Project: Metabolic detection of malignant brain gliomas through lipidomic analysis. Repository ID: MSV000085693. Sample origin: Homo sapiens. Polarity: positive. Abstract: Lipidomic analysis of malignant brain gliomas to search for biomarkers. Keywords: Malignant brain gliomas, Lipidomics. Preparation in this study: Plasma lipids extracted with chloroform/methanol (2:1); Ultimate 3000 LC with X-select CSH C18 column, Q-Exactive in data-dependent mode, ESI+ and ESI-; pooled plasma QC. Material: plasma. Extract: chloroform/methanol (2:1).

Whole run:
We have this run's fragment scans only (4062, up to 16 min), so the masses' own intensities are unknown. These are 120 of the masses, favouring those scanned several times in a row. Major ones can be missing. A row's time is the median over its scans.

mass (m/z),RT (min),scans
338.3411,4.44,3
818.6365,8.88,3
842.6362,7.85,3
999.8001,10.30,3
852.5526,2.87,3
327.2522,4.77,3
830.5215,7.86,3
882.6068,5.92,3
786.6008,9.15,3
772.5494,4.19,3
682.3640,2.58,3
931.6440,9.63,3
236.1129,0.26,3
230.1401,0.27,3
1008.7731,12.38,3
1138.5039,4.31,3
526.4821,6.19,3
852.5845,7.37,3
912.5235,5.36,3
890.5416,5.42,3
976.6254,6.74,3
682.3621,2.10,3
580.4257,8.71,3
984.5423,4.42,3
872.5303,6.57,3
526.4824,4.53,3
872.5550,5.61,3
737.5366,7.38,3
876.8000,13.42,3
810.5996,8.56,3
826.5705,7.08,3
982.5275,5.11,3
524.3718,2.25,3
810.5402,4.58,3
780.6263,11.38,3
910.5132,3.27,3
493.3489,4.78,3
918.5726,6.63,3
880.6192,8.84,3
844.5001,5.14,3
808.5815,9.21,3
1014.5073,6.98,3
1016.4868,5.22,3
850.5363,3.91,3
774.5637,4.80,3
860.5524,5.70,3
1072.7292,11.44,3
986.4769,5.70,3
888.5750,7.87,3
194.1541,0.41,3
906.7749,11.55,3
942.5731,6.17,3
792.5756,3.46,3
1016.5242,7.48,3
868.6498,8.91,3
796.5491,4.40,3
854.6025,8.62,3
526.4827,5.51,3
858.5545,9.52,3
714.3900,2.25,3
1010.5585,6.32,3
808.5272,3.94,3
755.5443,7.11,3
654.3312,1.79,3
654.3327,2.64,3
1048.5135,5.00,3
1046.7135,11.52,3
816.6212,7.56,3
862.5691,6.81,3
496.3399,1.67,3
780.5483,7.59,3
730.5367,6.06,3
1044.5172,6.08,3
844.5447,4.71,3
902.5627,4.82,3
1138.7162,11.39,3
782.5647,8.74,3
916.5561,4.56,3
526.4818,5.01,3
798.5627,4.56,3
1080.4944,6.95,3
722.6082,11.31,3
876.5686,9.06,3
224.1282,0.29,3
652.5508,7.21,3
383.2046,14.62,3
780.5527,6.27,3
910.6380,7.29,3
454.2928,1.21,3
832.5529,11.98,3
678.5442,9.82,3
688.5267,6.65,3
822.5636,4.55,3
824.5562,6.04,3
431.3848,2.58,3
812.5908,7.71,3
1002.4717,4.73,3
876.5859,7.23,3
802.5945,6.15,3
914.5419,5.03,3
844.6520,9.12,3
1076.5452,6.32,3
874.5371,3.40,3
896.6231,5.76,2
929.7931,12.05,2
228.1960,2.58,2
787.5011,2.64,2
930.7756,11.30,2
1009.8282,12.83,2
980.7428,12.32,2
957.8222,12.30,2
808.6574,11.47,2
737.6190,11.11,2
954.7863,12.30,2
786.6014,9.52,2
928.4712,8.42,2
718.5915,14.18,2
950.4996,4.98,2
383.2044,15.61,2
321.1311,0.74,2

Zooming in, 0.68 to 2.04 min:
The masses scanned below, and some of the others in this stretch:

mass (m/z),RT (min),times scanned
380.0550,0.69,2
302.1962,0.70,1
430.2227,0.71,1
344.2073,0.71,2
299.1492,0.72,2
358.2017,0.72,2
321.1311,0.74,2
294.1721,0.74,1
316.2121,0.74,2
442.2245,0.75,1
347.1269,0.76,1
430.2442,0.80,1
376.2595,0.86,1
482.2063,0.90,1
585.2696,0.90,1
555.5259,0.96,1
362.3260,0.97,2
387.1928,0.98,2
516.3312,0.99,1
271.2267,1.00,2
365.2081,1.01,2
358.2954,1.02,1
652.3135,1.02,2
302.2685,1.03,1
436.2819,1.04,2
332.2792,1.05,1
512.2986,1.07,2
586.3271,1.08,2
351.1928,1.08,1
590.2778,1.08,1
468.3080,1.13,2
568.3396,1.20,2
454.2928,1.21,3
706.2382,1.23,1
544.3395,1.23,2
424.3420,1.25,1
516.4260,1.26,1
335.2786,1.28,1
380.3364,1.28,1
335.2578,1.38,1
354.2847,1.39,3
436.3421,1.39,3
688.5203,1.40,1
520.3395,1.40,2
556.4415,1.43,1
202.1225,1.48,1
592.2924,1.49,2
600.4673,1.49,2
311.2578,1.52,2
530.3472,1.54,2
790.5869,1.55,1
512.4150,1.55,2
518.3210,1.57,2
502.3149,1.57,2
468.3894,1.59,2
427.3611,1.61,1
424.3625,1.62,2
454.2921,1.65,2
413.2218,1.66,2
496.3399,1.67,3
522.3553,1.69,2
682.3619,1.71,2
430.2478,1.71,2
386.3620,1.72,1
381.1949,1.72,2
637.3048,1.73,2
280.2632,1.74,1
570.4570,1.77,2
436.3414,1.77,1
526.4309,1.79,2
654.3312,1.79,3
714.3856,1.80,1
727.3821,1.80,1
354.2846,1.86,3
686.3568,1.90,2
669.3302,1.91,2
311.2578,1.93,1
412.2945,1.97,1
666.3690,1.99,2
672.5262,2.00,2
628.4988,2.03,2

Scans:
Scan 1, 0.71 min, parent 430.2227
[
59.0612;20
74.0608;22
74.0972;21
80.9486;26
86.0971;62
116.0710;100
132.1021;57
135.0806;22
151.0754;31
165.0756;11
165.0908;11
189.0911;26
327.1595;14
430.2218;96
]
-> Tentative composition C24H32NO6+.
Peaks:
  430.2218 C24H32NO6+ precursor
  327.1595 C20H23O4+
  189.0911 C12H13O2+
  165.0908 C10H13O2+
  165.0756 C6H13O5+
  151.0754 C9H11O2+
  135.0806 C9H11O+
  132.1021 C6H14NO2+
  116.0710 C5H10NO2+
  86.0971 C5H12N+
  74.0972 C4H12N+
  74.0608 C3H8NO+

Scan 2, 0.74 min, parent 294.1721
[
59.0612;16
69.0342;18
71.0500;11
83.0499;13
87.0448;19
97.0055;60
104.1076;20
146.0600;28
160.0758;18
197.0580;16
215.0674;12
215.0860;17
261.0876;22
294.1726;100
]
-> Small ions: 104.1076 C5H14NO+, 87.0448 C4H7O2+, 83.0499 C5H7O+, 71.0500 C4H7O+, 69.0342 C4H5O+, 59.0612 C2H7N2+. Possible markers: 104.1076 (choline). No confident formula. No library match.

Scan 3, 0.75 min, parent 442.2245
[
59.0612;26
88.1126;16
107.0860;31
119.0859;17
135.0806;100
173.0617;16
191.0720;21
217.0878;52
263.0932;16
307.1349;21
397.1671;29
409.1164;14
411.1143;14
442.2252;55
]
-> Neutral losses: C2H7N to 397.1671. Small ions: 119.0859 C9H11+, 107.0860 C8H11+, 88.1126 C5H14N+, 59.0612 C2H7N2+. No confident formula. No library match.

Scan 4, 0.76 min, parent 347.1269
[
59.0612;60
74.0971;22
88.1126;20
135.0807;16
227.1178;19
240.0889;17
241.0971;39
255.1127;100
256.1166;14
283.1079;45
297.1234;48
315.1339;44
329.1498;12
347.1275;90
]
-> Small ions: 88.1126 C5H14N+, 74.0971 C4H12N+, 59.0612 C2H7N2+. No confident formula. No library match.

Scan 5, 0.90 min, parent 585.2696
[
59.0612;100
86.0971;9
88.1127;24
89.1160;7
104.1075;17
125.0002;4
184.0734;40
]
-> Small ions: 104.1075 C5H14NO+, 88.1127 C5H14N+, 86.0971 C5H12N+, 59.0612 C2H7N2+. Possible markers: 104.1075 (choline). No confident formula. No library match.

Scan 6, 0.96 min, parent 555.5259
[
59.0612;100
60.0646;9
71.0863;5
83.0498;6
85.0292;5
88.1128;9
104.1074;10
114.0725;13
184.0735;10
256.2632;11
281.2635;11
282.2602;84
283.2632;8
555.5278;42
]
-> Small ions: 104.1074 C5H14NO+, 88.1128 C5H14N+, 85.0292 C4H5O2+, 83.0498 C5H7O+, 59.0612 C2H7N2+. No confident formula. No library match.

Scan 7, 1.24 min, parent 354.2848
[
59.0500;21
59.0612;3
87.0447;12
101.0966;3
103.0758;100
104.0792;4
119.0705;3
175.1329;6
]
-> Likely formula C17H36O6 ([M+NH4]+, ion C17H40NO6+).
Candidates for C17H36O6 [M+NH4]+, with the chance of each:
  0.42 CCCCOCCOCCOCOCCOCCOCCCC
  0.58 other
Peaks:
  175.1329 C9H19O3+
  103.0758 C5H11O2+
  87.0447 C4H7O2+
  59.0500 C3H7O+

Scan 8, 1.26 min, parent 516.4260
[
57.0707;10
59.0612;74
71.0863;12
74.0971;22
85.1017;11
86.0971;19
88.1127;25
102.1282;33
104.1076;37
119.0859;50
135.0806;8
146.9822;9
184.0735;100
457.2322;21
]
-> Small ions: 119.0859 C9H11+, 104.1076 C5H14NO+, 102.1282 C6H16N+, 88.1127 C5H14N+, 86.0971 C5H12N+, 85.1017 C6H13+, 74.0971 C4H12N+, 71.0863 C5H11+, 59.0612 C2H7N2+, 57.0707 C4H9+. Possible markers: 104.1076 (choline). No confident formula. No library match.

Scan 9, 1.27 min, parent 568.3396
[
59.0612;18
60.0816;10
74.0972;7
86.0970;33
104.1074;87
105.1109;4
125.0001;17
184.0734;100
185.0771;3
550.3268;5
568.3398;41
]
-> [M+H]+ of LPC 22:6, C30H50NO7P (rule-based lipid annotation). The chain is known only by its carbons and double bonds.
Peaks:
  568.3398 C30H51NO7P+ precursor
  125.0001 C2H6O4P+
  104.1074 C5H14NO+
  86.0970 C5H12N+
  74.0972 C4H12N+
  60.0816 C3H10N+

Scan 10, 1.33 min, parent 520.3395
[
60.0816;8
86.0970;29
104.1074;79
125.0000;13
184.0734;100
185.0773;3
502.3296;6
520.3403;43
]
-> Lipid: LPC 18:2 (C26H50NO7P, [M+H]+).
Peaks:
  520.3403 C26H51NO7P+ precursor
  502.3296 C26H49NO6P+
  125.0000 C2H6O4P+
  104.1074 C5H14NO+
  86.0970 C5H12N+
  60.0816 C3H10N+

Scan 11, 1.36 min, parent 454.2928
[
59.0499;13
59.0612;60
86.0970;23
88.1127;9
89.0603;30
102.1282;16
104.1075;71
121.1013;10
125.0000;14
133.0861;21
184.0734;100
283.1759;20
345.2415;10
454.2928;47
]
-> lysophosphatidylcholine; LPC 13:0; C21H44NO7P; [M+H]+.
Peaks:
  454.2928 C21H45NO7P+ precursor
  133.0861 C6H13O3+
  125.0000 C2H6O4P+
  121.1013 C9H13+
  104.1075 C5H14NO+
  102.1282 C6H16N+
  89.0603 C4H9O2+
  88.1127 C5H14N+
  86.0970 C5H12N+
  59.0499 C3H7O+

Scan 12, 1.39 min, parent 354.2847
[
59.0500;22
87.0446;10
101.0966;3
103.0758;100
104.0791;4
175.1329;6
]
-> Likely formula C17H36O6 ([M+NH4]+, ion C17H40NO6+). Likely class: Organooxygen compounds.
Candidates for C17H36O6 [M+NH4]+, with the chance of each:
  0.42 CCCCOCCOCCOCOCCOCCOCCCC
  0.58 other
Peaks:
  175.1329 C9H19O3+
  103.0758 C5H11O2+
  87.0446 C4H7O2+
  59.0500 C3H7O+

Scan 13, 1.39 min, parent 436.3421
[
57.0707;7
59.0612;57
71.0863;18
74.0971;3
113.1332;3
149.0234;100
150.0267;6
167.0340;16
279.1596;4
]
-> Likely formula C26H42O4 ([M+NH4]+, ion C26H46NO4+).
Peaks:
  279.1596 C16H23O4+
  167.0340 C8H7O4+
  149.0234 C8H5O3+
  71.0863 C5H11+
  57.0707 C4H9+

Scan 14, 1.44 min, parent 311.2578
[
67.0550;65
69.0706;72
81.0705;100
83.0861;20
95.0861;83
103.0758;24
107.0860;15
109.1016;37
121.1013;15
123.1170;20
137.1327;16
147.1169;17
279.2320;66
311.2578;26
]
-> Ion formula C19H35O3+; adduct and structure open.
Peaks:
  311.2578 C19H35O3+ precursor
  279.2320 C18H31O2+
  147.1169 C11H15+
  137.1327 C10H17+
  123.1170 C9H15+
  121.1013 C9H13+
  109.1016 C8H13+
  107.0860 C8H11+
  103.0758 C5H11O2+
  95.0861 C7H11+
  83.0861 C6H11+
  81.0705 C6H9+
  69.0706 C5H9+
  67.0550 C5H7+

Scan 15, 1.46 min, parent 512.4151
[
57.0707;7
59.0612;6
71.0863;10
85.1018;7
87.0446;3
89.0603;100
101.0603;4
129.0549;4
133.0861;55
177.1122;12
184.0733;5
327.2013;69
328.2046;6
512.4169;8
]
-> Likely formula C26H54O8 ([M+NH4]+, ion C26H58NO8+).
Peaks:
  512.4169 C26H58NO8+ precursor
  327.2013 C14H31O8+
  177.1122 C8H17O4+
  133.0861 C6H13O3+
  129.0549 C6H9O3+
  89.0603 C4H9O2+
  85.1018 C6H13+
  71.0863 C5H11+
  57.0707 C4H9+

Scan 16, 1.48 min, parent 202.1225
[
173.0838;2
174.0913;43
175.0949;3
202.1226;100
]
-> Likely formula C13H15NO ([M+H]+, ion C13H16NO+). Likely class: Quinolines and derivatives.
Candidates for C13H15NO [M+H]+, with the chance of each:
  0.39 6-ethoxy-2,4-dimethylquinoline, CCOc1ccc2nc(C)cc(C)c2c1
  0.61 other
Peaks:
  202.1226 C13H16NO+ precursor
  174.0913 C11H12NO+

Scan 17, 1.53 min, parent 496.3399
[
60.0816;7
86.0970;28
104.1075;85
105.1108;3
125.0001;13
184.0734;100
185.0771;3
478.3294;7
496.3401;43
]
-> [M+H]+ of LPC 16:0, C24H50NO7P (rule-based lipid annotation). Branching and the place of the chain on the backbone are not determined.
Peaks:
  496.3401 C24H51NO7P+ precursor
  478.3294 C24H49NO6P+
  125.0001 C2H6O4P+
  104.1075 C5H14NO+
  86.0970 C5H12N+
  60.0816 C3H10N+

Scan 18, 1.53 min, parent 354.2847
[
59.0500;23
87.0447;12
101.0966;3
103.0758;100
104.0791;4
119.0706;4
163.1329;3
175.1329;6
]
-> Likely formula C17H36O6 ([M+NH4]+, ion C17H40NO6+).
Candidates for C17H36O6 [M+NH4]+, with the chance of each:
  0.42 CCCCOCCOCCOCOCCOCCOCCCC
  0.58 other
Peaks:
  175.1329 C9H19O3+
  103.0758 C5H11O2+
  87.0447 C4H7O2+
  59.0500 C3H7O+

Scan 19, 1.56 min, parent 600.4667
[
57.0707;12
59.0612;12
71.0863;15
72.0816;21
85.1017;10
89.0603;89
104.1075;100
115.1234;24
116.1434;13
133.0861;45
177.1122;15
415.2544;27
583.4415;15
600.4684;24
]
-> Ion formula C30H66NO10+; adduct and structure open.
Peaks:
  600.4684 C30H66NO10+ precursor
  583.4415 C30H63O10+
  415.2544 C18H39O10+
  177.1122 C8H17O4+
  133.0861 C6H13O3+
  89.0603 C4H9O2+
  85.1017 C6H13+
  71.0863 C5H11+
  57.0707 C4H9+

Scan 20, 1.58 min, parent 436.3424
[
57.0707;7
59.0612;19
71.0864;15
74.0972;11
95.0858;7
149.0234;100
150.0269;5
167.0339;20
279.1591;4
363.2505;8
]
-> Likely formula C26H42O4 ([M+NH4]+, ion C26H46NO4+). Likely class: Benzene and substituted derivatives.
Peaks:
  279.1591 C16H23O4+
  167.0339 C8H7O4+
  149.0234 C8H5O3+
  95.0858 C7H11+
  71.0864 C5H11+
  57.0707 C4H9+

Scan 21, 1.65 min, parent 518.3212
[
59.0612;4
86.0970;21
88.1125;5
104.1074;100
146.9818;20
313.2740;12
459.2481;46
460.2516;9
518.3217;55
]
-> C24H50NO7P, seen as [M+Na]+: LPC 16:0.
Peaks:
  518.3217 C24H50NNaO7P+ precursor
  459.2481 C21H41NaO7P+
  313.2740 C19H37O3+
  146.9818 C2H5NaO4P+
  104.1074 C5H14NO+
  86.0970 C5H12N+

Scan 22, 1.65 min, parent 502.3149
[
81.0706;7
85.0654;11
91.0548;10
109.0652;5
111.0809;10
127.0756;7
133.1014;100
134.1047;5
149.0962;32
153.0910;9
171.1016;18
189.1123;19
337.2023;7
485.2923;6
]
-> [M+NH4]+ of C29H40O6; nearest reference CCCc1ccc(C2OC(C(O)CO)C3OC(c4ccc(CCC)cc4)OC(CCC)C3O2)cc1, or a close isomer.
Peaks:
  485.2923 C29H41O6+
  189.1123 C9H17O4+
  171.1016 C9H15O3+
  153.0910 C9H13O2+
  149.0962 C10H13O+
  133.1014 C10H13+
  109.0652 C7H9O+
  91.0548 C7H7+
  85.0654 C5H9O+

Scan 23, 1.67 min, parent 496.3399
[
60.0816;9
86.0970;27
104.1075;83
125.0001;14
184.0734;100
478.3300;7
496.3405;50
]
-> Level 3: LPC 16:0 | C24H50NO7P | [M+H]+. Branching and the place of the chain on the backbone are not determined.
Peaks:
  496.3405 C24H51NO7P+ precursor
  478.3300 C24H49NO6P+
  125.0001 C2H6O4P+
  104.1075 C5H14NO+
  86.0970 C5H12N+
  60.0816 C3H10N+

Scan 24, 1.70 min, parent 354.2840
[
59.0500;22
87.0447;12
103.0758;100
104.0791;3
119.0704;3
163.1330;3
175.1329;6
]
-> Likely formula C17H36O6 ([M+NH4]+, ion C17H40NO6+). Likely class: Organooxygen compounds.
Candidates for C17H36O6 [M+NH4]+, with the chance of each:
  0.42 CCCCOCCOCCOCOCCOCCOCCCC
  0.58 other
Peaks:
  175.1329 C9H19O3+
  103.0758 C5H11O2+
  87.0447 C4H7O2+
  59.0500 C3H7O+

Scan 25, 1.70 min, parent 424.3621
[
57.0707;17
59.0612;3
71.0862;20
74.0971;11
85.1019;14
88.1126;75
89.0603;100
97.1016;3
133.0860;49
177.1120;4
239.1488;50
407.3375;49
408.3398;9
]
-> Ion formula C22H50NO6+; adduct and structure open. Likely class: Organooxygen compounds.
Peaks:
  407.3375 C22H47O6+
  239.1488 C10H23O6+
  85.1019 C6H13+
  71.0862 C5H11+
  57.0707 C4H9+

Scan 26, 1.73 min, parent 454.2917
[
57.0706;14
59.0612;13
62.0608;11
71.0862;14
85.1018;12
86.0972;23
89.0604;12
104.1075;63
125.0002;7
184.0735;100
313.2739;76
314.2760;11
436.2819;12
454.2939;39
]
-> Ion formula C21H45NO7P+; adduct and structure open.
Peaks:
  454.2939 C21H45NO7P+ precursor
  436.2819 C21H43NO6P+
  313.2739 C19H37O3+
  125.0002 C2H6O4P+
  104.1075 C5H14NO+
  89.0604 C4H9O2+
  86.0972 C5H12N+
  85.1018 C6H13+
  71.0862 C5H11+
  62.0608 C2H8NO+
  57.0706 C4H9+

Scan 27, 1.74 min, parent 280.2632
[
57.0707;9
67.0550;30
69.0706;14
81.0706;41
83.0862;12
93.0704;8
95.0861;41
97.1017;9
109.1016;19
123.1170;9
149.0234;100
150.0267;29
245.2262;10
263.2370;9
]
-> Ion formula C18H34NO+; adduct and structure open.
Peaks:
  263.2370 C18H31O+
  245.2262 C18H29+
  123.1170 C9H15+
  109.1016 C8H13+
  97.1017 C7H13+
  95.0861 C7H11+
  93.0704 C7H9+
  83.0862 C6H11+
  81.0706 C6H9+
  69.0706 C5H9+
  67.0550 C5H7+
  57.0707 C4H9+

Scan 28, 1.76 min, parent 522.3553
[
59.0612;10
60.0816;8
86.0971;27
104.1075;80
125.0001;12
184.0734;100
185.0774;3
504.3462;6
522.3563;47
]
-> lysophosphatidylcholine; LPC 18:1; C26H52NO7P; [M+H]+.
Peaks:
  522.3563 C26H53NO7P+ precursor
  504.3462 C26H51NO6P+
  125.0001 C2H6O4P+
  104.1075 C5H14NO+
  86.0971 C5H12N+
  60.0816 C3H10N+

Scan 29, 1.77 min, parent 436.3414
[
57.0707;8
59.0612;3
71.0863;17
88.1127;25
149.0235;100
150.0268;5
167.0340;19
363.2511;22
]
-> Ion formula C26H46NO4+; adduct and structure open.
Peaks:
  167.0340 C8H7O4+
  149.0235 C8H5O3+
  71.0863 C5H11+
  57.0707 C4H9+

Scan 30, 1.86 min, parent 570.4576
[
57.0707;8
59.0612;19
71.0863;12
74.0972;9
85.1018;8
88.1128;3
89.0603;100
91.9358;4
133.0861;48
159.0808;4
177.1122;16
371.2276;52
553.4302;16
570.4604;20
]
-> Likely formula C29H60O9 ([M+NH4]+, ion C29H64NO9+). Likely class: Organooxygen compounds.
Candidates for C29H60O9 [M+NH4]+, with the chance of each:
  0.26 CCCCCCCCCCCC(C)OCCOCCOCCOCCOCCOCCOCCOCCO
  0.14 CCCCCCCCCCCCCOCCOCCOCCOCCOCCOCCOCCOCCO
  0.04 CCCCCCCCCCC(CC)OCCOCCOCCOCCOCCOCCOCCOCCO (in silico)
  0.03 CCCCCCC(CCCCCC)OCCOCCOCCOCCOCCOCCOCCOCCO (in silico)
  0.53 other
Peaks:
  570.4604 C29H64NO9+ precursor
  553.4302 C29H61O9+
  371.2276 C16H35O9+
  177.1122 C8H17O4+
  133.0861 C6H13O3+
  89.0603 C4H9O2+
  85.1018 C6H13+
  71.0863 C5H11+
  57.0707 C4H9+

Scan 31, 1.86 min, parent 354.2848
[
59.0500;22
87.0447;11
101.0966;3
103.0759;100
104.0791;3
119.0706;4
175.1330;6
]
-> Likely formula C17H36O6 ([M+NH4]+, ion C17H40NO6+).
Candidates for C17H36O6 [M+NH4]+, with the chance of each:
  0.42 CCCCOCCOCCOCOCCOCCOCCCC
  0.58 other
Peaks:
  175.1330 C9H19O3+
  103.0759 C5H11O2+
  87.0447 C4H7O2+
  59.0500 C3H7O+

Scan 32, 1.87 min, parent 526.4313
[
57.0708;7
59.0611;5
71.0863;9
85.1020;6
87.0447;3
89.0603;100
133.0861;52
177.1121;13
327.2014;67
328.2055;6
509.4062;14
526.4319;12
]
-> Likely formula C27H56O8 ([M+NH4]+, ion C27H60NO8+).
Candidates for C27H56O8 [M+NH4]+, with the chance of each:
  0.19 CCCCCCCCCCCCCOCCOCCOCCOCCOCCOCCOCCO
  0.10 CCCCCCCCCCCC(C)OCCOCCOCCOCCOCCOCCOCCO (in silico)
  0.71 other
Peaks:
  526.4319 C27H60NO8+ precursor
  509.4062 C27H57O8+
  327.2014 C14H31O8+
  85.1020 C6H13+
  71.0863 C5H11+
  57.0708 C4H9+

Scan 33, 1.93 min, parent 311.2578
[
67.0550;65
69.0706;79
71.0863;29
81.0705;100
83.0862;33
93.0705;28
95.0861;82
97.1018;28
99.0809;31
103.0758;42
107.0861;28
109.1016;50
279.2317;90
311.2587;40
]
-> Ion formula C19H35O3+; adduct and structure open.
Peaks:
  311.2587 C19H35O3+ precursor
  279.2317 C18H31O2+
  109.1016 C8H13+
  107.0861 C8H11+
  103.0758 C5H11O2+
  99.0809 C6H11O+
  97.1018 C7H13+
  95.0861 C7H11+
  93.0705 C7H9+
  83.0862 C6H11+
  81.0705 C6H9+
  71.0863 C5H11+
  69.0706 C5H9+
  67.0550 C5H7+

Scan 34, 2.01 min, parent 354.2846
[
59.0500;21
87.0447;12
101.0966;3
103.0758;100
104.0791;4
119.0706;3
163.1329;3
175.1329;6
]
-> Likely formula C17H36O6 ([M+NH4]+, ion C17H40NO6+). Likely class: Organooxygen compounds.
Candidates for C17H36O6 [M+NH4]+, with the chance of each:
  0.42 CCCCOCCOCCOCOCCOCCOCCCC
  0.58 other
Peaks:
  175.1329 C9H19O3+
  103.0758 C5H11O2+
  87.0447 C4H7O2+
  59.0500 C3H7O+

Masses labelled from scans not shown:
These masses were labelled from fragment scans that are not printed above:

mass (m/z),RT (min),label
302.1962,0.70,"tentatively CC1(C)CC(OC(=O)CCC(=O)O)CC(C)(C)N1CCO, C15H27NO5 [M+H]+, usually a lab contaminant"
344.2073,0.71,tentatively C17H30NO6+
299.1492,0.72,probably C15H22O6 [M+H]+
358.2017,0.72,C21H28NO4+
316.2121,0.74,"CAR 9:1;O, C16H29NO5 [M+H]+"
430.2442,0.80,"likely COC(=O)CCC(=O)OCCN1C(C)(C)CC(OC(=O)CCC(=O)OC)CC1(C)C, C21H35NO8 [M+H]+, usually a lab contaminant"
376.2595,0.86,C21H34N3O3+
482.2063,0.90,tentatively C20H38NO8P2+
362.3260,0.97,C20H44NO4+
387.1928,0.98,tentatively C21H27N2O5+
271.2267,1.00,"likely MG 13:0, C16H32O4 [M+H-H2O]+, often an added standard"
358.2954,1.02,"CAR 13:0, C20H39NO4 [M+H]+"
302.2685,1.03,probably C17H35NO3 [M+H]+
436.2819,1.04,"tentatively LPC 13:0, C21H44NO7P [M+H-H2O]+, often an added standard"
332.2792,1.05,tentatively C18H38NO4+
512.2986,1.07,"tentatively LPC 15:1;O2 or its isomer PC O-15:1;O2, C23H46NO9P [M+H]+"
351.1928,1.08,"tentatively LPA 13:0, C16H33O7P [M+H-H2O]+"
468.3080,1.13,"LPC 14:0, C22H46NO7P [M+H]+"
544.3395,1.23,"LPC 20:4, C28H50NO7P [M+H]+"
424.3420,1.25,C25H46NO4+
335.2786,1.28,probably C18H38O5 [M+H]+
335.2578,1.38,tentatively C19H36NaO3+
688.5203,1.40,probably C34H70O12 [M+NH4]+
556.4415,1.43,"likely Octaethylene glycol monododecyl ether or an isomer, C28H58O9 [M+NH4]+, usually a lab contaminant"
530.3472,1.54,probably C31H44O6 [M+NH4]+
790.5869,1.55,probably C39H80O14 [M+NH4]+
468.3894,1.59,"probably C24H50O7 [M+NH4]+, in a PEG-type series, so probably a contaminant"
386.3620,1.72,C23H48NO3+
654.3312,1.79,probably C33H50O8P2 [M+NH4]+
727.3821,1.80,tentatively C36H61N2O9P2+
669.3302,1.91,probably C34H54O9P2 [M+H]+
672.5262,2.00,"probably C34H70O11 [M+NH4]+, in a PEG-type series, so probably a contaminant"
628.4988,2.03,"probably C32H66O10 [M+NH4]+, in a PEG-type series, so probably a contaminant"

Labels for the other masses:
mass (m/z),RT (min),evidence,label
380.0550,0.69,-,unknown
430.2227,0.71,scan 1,tentatively C24H32NO6+
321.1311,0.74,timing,probably [M+Na]+ of the molecule that gives 299.1492 (C15H22O6)
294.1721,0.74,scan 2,unknown
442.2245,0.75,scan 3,unknown
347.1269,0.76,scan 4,unknown
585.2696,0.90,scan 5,unknown
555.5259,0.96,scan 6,unknown
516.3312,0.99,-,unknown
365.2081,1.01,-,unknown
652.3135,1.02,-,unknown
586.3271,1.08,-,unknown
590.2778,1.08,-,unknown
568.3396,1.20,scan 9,"LPC 22:6, C30H50NO7P [M+H]+"
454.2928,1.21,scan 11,"LPC 13:0, C21H44NO7P [M+H]+"
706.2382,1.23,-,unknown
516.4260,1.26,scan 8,unknown
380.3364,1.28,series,"probably a PEG-type polymer or detergent, in a series 44.026 Da apart in neutral mass"
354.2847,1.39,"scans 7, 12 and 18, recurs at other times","probably C17H36O6 [M+NH4]+ (perhaps background, or a peak's tail)"
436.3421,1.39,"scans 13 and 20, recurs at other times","probably C26H42O4 [M+NH4]+ (perhaps background, or a peak's tail)"
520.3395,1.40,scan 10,"LPC 18:2, C26H50NO7P [M+H]+"
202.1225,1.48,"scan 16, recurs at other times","probably C13H15NO [M+H]+ (perhaps background, or a peak's tail)"
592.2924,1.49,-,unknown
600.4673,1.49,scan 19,"C30H66NO10+, in a PEG-type series, so probably a contaminant"
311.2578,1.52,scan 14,C19H35O3+
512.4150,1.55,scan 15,"probably C26H54O8 [M+NH4]+, in a PEG-type series, so probably a contaminant"
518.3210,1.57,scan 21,"putatively LPC 16:0, C24H50NO7P [M+Na]+"
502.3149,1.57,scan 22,"tentatively CCCc1ccc(C2OC(C(O)CO)C3OC(c4ccc(CCC)cc4)OC(CCC)C3O2)cc1 or an isomer, C29H40O6 [M+NH4]+"
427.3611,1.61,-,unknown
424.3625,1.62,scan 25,"C22H50NO6+, in a PEG-type series, so probably a contaminant"
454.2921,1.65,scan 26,C21H45NO7P+
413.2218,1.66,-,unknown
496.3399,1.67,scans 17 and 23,"LPC 16:0, C24H50NO7P [M+H]+"
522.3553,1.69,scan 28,"LPC 18:1, C26H52NO7P [M+H]+"
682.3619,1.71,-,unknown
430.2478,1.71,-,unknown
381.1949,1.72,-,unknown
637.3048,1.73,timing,probably [M+H]+ of the molecule that gives 654.3312 (C33H50O8P2)
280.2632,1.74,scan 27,C18H34NO+
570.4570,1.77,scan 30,probably C29H60O9 [M+NH4]+
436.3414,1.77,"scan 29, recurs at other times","C26H46NO4+ (perhaps background, or a peak's tail)"
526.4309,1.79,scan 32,probably C27H56O8 [M+NH4]+
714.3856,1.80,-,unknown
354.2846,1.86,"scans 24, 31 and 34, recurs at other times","probably C17H36O6 [M+NH4]+ (perhaps background, or a peak's tail)"
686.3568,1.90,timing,probably [M+NH4]+ of the molecule that gives 669.3302 (C34H54O9P2)
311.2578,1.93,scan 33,C19H35O3+
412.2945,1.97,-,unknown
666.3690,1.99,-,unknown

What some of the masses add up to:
- At 0.72 min, 2 masses probably come from one molecule, C15H22O6: 299.1492 [M+H]+ and 321.1311 [M+Na]+.
- At 1.79 min, 2 masses probably come from one molecule, C33H50O8P2: 654.3312 [M+NH4]+ and 637.3048 [M+H]+.
- At 1.91 min, 2 masses probably come from one molecule, C34H54O9P2: 669.3302 [M+H]+ and 686.3568 [M+NH4]+.